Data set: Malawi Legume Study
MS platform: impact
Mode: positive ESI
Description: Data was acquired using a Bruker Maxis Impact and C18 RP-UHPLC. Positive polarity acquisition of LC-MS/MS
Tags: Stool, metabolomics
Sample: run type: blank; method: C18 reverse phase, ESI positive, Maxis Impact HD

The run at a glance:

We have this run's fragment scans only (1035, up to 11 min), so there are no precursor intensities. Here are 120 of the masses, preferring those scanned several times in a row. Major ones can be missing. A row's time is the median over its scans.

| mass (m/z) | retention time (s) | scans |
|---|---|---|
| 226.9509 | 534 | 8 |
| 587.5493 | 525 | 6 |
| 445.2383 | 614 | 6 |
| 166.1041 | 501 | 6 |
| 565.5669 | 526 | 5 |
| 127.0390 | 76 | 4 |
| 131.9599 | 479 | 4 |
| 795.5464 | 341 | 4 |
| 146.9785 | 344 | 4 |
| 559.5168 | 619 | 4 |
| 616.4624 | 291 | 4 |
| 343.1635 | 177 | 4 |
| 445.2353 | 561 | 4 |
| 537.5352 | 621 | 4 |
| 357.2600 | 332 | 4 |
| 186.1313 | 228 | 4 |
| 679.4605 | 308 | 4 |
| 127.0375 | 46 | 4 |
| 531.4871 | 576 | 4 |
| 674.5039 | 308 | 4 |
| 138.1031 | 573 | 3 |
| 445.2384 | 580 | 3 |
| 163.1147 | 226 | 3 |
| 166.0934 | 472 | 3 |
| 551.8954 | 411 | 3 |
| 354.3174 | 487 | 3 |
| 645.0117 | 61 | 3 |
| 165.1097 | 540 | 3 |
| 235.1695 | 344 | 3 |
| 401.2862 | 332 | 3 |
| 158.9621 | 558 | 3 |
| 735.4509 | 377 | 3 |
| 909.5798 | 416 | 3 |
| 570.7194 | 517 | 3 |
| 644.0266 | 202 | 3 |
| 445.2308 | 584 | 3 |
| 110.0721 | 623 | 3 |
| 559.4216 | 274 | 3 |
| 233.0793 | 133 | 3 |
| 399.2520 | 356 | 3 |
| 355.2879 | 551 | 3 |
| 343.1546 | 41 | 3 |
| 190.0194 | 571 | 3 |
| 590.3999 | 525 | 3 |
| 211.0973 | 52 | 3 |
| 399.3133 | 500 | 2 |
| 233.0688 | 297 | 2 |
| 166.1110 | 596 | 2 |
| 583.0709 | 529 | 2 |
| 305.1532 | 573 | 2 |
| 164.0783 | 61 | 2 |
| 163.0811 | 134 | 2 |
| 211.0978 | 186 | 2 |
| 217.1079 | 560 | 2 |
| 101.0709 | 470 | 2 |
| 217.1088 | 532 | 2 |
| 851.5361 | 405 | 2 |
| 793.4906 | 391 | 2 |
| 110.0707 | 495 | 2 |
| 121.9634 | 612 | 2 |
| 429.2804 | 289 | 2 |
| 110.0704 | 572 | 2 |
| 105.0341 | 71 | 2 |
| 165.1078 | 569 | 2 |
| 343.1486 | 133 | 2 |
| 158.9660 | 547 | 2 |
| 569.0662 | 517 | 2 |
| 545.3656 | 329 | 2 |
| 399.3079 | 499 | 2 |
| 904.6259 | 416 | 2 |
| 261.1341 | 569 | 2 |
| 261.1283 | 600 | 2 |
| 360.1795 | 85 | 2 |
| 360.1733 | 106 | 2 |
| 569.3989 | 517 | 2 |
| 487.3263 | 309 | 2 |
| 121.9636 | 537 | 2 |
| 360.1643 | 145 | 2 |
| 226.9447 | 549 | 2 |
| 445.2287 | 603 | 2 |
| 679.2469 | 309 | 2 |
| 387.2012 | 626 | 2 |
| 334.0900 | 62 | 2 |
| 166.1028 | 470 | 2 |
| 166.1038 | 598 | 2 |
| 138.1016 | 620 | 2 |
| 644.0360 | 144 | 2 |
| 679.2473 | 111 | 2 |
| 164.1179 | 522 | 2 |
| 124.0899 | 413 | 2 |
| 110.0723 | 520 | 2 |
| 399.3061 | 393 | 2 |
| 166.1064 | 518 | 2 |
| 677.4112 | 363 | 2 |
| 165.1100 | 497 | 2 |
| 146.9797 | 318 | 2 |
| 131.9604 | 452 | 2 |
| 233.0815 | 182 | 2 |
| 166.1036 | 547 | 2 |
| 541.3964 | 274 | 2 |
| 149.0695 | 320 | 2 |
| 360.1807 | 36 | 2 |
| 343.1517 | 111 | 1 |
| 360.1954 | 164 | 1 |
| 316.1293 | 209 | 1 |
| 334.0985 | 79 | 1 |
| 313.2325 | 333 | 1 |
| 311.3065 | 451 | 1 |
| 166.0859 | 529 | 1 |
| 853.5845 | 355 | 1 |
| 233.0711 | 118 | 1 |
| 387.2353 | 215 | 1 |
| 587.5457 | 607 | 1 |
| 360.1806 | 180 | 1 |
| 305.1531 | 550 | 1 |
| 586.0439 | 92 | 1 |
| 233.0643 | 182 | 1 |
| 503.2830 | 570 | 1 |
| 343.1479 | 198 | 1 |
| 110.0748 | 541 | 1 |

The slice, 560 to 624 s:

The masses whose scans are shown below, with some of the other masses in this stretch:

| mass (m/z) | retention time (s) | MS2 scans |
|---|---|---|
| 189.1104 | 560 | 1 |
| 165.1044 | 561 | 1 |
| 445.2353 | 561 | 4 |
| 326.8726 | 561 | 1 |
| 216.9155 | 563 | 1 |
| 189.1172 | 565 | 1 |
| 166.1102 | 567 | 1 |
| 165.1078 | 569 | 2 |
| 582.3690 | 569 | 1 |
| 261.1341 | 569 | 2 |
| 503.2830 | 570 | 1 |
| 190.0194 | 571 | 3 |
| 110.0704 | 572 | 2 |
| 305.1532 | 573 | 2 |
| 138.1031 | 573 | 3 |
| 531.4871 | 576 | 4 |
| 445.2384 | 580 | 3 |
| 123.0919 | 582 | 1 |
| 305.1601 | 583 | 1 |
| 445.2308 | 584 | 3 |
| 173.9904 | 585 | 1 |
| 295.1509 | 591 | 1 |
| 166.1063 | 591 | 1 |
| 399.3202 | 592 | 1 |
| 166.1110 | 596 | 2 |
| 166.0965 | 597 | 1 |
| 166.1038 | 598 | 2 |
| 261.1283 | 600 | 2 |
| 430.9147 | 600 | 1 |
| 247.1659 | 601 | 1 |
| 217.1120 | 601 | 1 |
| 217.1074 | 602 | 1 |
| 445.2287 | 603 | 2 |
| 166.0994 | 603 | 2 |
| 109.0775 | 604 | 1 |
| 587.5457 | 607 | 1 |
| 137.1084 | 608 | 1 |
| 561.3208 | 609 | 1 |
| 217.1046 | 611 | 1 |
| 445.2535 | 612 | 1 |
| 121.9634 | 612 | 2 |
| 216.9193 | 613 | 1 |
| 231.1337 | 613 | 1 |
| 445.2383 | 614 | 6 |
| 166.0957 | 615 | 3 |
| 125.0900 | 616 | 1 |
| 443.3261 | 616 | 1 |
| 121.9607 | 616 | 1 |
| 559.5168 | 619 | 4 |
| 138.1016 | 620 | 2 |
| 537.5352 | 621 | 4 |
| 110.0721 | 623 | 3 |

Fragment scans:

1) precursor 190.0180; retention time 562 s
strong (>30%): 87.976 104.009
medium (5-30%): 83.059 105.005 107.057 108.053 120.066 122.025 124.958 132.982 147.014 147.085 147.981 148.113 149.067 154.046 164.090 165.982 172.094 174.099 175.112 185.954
No annotation.

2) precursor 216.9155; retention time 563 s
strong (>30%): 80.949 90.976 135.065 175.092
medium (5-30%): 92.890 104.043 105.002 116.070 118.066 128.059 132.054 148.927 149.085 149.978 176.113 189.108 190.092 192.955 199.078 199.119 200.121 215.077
No annotation.

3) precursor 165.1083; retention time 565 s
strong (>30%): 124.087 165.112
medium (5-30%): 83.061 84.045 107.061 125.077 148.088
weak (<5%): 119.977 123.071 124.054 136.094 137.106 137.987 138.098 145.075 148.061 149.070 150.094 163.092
No confident match or formula.

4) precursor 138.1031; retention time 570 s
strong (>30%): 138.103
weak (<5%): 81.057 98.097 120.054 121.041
Tentatively 2,4,6-triaminotoluene, Cc1c(N)cc(N)cc1N (C7H11N3, [M+H]+).
Annotated peaks: 138.103 precursor; 98.097 C6H12N+
Structure candidates for C7H11N3 [M+H]+, most likely first: 2,4,6-triaminotoluene, Cc1c(N)cc(N)cc1N: 0.50; 2-methyl-1,4-dihydro-1,5-diazocin-7-amine, CC1=CCN=CC(N)=CN1: 0.10; something else: 0.40

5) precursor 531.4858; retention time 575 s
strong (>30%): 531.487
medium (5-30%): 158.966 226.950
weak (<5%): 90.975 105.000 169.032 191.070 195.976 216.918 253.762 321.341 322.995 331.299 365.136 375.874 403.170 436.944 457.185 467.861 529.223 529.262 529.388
Composition C32H64N2NaO2+; not identified further. Another ion of the same compound would help confirm this.

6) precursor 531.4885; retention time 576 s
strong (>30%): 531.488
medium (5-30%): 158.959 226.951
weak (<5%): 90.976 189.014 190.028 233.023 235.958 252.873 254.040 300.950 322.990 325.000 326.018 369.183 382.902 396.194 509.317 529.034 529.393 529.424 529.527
Best ion formula, uncertain: C32H64N2NaO2+. Another ion of the same compound would help confirm this.

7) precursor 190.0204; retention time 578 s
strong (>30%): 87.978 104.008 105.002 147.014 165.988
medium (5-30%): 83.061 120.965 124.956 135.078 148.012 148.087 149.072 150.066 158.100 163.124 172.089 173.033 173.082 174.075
Mass differences fit HNCO to 147.014.

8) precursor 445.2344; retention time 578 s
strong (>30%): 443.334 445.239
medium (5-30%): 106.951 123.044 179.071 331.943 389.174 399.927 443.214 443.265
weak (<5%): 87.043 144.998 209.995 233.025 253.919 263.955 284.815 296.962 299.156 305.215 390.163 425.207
Mass differences fit C4H8 to 389.174. Low-mass fragments fit 87.043 C4H7O2+.

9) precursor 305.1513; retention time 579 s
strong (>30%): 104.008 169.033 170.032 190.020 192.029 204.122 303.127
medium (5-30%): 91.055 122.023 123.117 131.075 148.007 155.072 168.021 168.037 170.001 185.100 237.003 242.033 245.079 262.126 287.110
Low-mass fragments fit 123.117 C9H15+, 91.055 C7H7+. Commonly read as 91.055 (benzyl or tropylium), though other structures fit.

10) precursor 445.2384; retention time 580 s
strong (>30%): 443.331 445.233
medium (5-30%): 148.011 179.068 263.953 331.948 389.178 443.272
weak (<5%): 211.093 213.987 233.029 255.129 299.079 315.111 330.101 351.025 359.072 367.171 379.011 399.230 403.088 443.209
Mass differences fit CH2O2 to 399.230, C4H8 to 389.178.

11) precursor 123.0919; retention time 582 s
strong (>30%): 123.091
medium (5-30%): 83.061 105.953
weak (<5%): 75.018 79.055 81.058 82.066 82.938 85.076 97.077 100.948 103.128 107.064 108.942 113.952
C7H11N2+; most likely C7H10N2 as [M+H]+. No structure assigned.
Annotated peaks: 123.091 precursor; 97.077 C5H9N2+; 85.076 C4H9N2+; 83.061 C4H7N2+; 82.066 C5H8N+; 79.055 C6H7+
Structure candidates for C7H10N2 [M+H]+, most likely first: 2-ethyl-6-methylpyrazine, CCc1cncc(C)n1: 0.17; 1-methyl-3-methylidene-2H-pyridin-4-imine, C=C1CN(C)C=CC1=N: 0.05; 2-Ethyl-3-methylpyrazine, 9CI, CCc1nccnc1C: 0.04; something else: 0.74

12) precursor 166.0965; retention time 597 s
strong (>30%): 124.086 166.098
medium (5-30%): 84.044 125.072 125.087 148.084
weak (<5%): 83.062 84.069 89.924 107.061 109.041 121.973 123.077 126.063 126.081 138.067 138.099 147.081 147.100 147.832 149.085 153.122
Best ion formula, uncertain: C8H12N3O+. This scan alone may not settle the call.
Annotated peaks: 166.098 precursor; 125.072 C6H9N2O+; 124.086 C6H10N3+; 107.061 C6H7N2+; 84.044 C4H6NO+
Structure candidates for C8H11N3O [M+H]+, most likely first: N-(2,5-dimethylpyrimidin-4-yl)acetamide, CC(=O)Nc1nc(C)ncc1C (in silico): 0.05; N-(2,6-dimethylpyrimidin-4-yl)acetamide, CC(=O)Nc1cc(C)nc(C)n1 (in silico): 0.04; N-(4,6-dimethylpyrimidin-2-yl)acetamide, CC(=O)Nc1nc(C)cc(C)n1: 0.04; something else: 0.87

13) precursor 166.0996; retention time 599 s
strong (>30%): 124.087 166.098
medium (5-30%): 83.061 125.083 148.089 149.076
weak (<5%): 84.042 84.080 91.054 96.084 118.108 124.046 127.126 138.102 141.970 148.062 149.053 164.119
C8H12N3O+; most likely C8H11N3O as [M+H]+. No structure assigned.
Annotated peaks: 166.098 precursor; 124.087 C6H10N3+; 83.061 C4H7N2+
Structure candidates for C8H11N3O [M+H]+, most likely first: N-(2,4-diaminophenyl)acetamide, CC(=O)Nc1ccc(N)cc1N: 0.06; CC(=O)Nc1ccc(C)c(N)n1 (in silico): 0.05; CC(=O)Nc1nc(N)ccc1C (in silico): 0.04; CC(=O)Nc1cc(C)cc(N)n1 (in silico): 0.04; something else: 0.81

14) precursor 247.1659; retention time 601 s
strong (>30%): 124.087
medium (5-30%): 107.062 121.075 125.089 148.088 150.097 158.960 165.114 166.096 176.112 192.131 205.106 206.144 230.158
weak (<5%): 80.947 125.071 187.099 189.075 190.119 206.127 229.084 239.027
Best ion formula, uncertain: C12H19N6+. This scan alone may not settle the call.
Annotated peaks: 187.099 C10H11N4+; 165.114 C8H13N4+; 148.088 C8H10N3+; 124.087 C6H10N3+; 121.075 C7H9N2+

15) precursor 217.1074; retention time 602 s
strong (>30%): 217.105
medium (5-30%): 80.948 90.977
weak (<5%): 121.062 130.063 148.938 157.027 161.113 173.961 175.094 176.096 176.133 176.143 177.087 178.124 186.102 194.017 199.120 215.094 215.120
Likely inorganic or metal-containing ion. This scan alone may not settle the call.

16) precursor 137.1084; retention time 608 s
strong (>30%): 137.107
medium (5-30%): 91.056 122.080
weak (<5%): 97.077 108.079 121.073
Best ion formula, uncertain: C8H13N2+. This scan alone may not settle the call.

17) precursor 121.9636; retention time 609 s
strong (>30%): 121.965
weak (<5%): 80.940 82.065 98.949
Likely inorganic or metal-containing ion.

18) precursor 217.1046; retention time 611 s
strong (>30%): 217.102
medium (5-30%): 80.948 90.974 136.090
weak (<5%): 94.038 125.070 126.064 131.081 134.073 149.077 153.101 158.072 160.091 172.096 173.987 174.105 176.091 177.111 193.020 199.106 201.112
Likely inorganic or metal-containing ion. This scan alone may not settle the call.

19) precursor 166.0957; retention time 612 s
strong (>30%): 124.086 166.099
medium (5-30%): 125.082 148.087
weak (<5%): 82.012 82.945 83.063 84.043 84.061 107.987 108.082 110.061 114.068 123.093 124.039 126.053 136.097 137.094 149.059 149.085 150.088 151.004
C8H12N3O+; most likely C8H11N3O as [M+H]+. No structure assigned.
Annotated peaks: 166.099 precursor; 148.087 C8H10N3+; 124.086 C6H10N3+
Structure candidates for C8H11N3O [M+H]+, most likely first: CC(=O)Nc1ccc(C)c(N)n1 (in silico): 0.08; CC(=O)Nc1cc(C)cc(N)n1 (in silico): 0.04; CC(=O)Nc1nc(N)ccc1C (in silico): 0.03; something else: 0.85

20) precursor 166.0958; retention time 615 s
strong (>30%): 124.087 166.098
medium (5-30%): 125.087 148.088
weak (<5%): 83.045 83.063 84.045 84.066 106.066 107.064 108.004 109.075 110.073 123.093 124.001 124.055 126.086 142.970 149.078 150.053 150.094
Best ion formula, uncertain: C10H13O2+. The selected precursor is its M+1 isotope peak.

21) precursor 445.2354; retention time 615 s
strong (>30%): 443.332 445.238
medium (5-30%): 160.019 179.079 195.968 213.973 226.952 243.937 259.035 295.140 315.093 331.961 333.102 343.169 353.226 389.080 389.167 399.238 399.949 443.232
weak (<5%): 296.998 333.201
No annotation.

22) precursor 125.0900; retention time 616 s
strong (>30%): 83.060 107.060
C6H10N3+; most likely C6H9N3 as [M+H]+. No structure assigned. The selected precursor is its M+1 isotope peak.

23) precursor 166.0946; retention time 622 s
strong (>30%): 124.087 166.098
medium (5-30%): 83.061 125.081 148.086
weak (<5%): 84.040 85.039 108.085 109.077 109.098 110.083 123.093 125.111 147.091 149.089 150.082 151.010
Low-mass fragments fit 83.061 C4H7N2+. Candidate ion formulas, none certain: C6H13N3NaO+ 0.09.

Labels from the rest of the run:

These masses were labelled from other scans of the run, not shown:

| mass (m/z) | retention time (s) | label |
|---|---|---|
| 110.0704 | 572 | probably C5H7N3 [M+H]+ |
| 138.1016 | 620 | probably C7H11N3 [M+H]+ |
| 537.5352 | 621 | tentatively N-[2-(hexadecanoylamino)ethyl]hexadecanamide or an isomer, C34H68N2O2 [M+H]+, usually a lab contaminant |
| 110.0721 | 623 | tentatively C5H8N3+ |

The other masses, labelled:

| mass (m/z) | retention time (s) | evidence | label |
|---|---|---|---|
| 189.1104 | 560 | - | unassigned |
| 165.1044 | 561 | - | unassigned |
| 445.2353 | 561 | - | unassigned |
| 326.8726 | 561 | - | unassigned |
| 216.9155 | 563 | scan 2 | unassigned |
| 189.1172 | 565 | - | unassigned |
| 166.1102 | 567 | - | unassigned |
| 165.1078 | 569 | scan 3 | unassigned |
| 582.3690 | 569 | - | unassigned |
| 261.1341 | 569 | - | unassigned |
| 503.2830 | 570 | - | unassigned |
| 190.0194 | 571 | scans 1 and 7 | unassigned |
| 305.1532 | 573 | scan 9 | unassigned |
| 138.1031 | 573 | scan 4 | tentatively 2,4,6-triaminotoluene, C7H11N3 [M+H]+ |
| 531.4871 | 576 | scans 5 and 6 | probably C32H64N2NaO2+ |
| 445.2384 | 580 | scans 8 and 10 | unassigned |
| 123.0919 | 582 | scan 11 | probably C7H10N2 [M+H]+ |
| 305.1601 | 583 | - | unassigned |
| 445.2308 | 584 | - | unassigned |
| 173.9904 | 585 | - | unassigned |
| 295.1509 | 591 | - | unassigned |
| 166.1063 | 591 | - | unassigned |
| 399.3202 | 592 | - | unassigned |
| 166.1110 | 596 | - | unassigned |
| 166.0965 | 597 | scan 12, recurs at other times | tentatively C8H12N3O+ (perhaps background, or a peak's tail) |
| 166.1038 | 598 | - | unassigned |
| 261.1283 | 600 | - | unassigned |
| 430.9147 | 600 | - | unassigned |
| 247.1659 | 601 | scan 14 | tentatively C12H19N6+ |
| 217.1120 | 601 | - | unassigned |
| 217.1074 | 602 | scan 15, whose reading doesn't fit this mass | unassigned |
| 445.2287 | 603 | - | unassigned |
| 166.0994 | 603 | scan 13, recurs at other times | probably C8H11N3O [M+H]+ (perhaps background, or a peak's tail) |
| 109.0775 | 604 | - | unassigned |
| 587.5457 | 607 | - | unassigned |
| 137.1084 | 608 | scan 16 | tentatively C8H13N2+ |
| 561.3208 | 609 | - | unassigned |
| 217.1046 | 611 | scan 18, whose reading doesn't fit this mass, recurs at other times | unassigned (perhaps background, or a peak's tail) |
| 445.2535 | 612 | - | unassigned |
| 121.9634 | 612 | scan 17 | probably an inorganic or metal-containing ion |
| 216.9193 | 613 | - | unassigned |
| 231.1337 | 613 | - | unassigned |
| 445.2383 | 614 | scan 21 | unassigned |
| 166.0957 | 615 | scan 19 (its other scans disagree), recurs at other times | probably C8H11N3O [M+H]+ (perhaps background, or a peak's tail) |
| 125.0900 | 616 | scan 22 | perhaps an isotope peak of C6H10N3+ |
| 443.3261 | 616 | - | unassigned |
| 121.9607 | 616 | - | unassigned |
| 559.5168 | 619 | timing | probably [M+Na]+ of the molecule that gives 537.5352 (tentatively N-[2-(hexadecanoylamino)ethyl]hexadecanamide or an isomer), usually a lab contaminant |

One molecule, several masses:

- At 621 s, 2 masses probably come from one molecule, tentatively N-[2-(hexadecanoylamino)ethyl]hexadecanamide or an isomer (C34H68N2O2), usually a lab contaminant: 537.5352 [M+H]+ and 559.5168 [M+Na]+.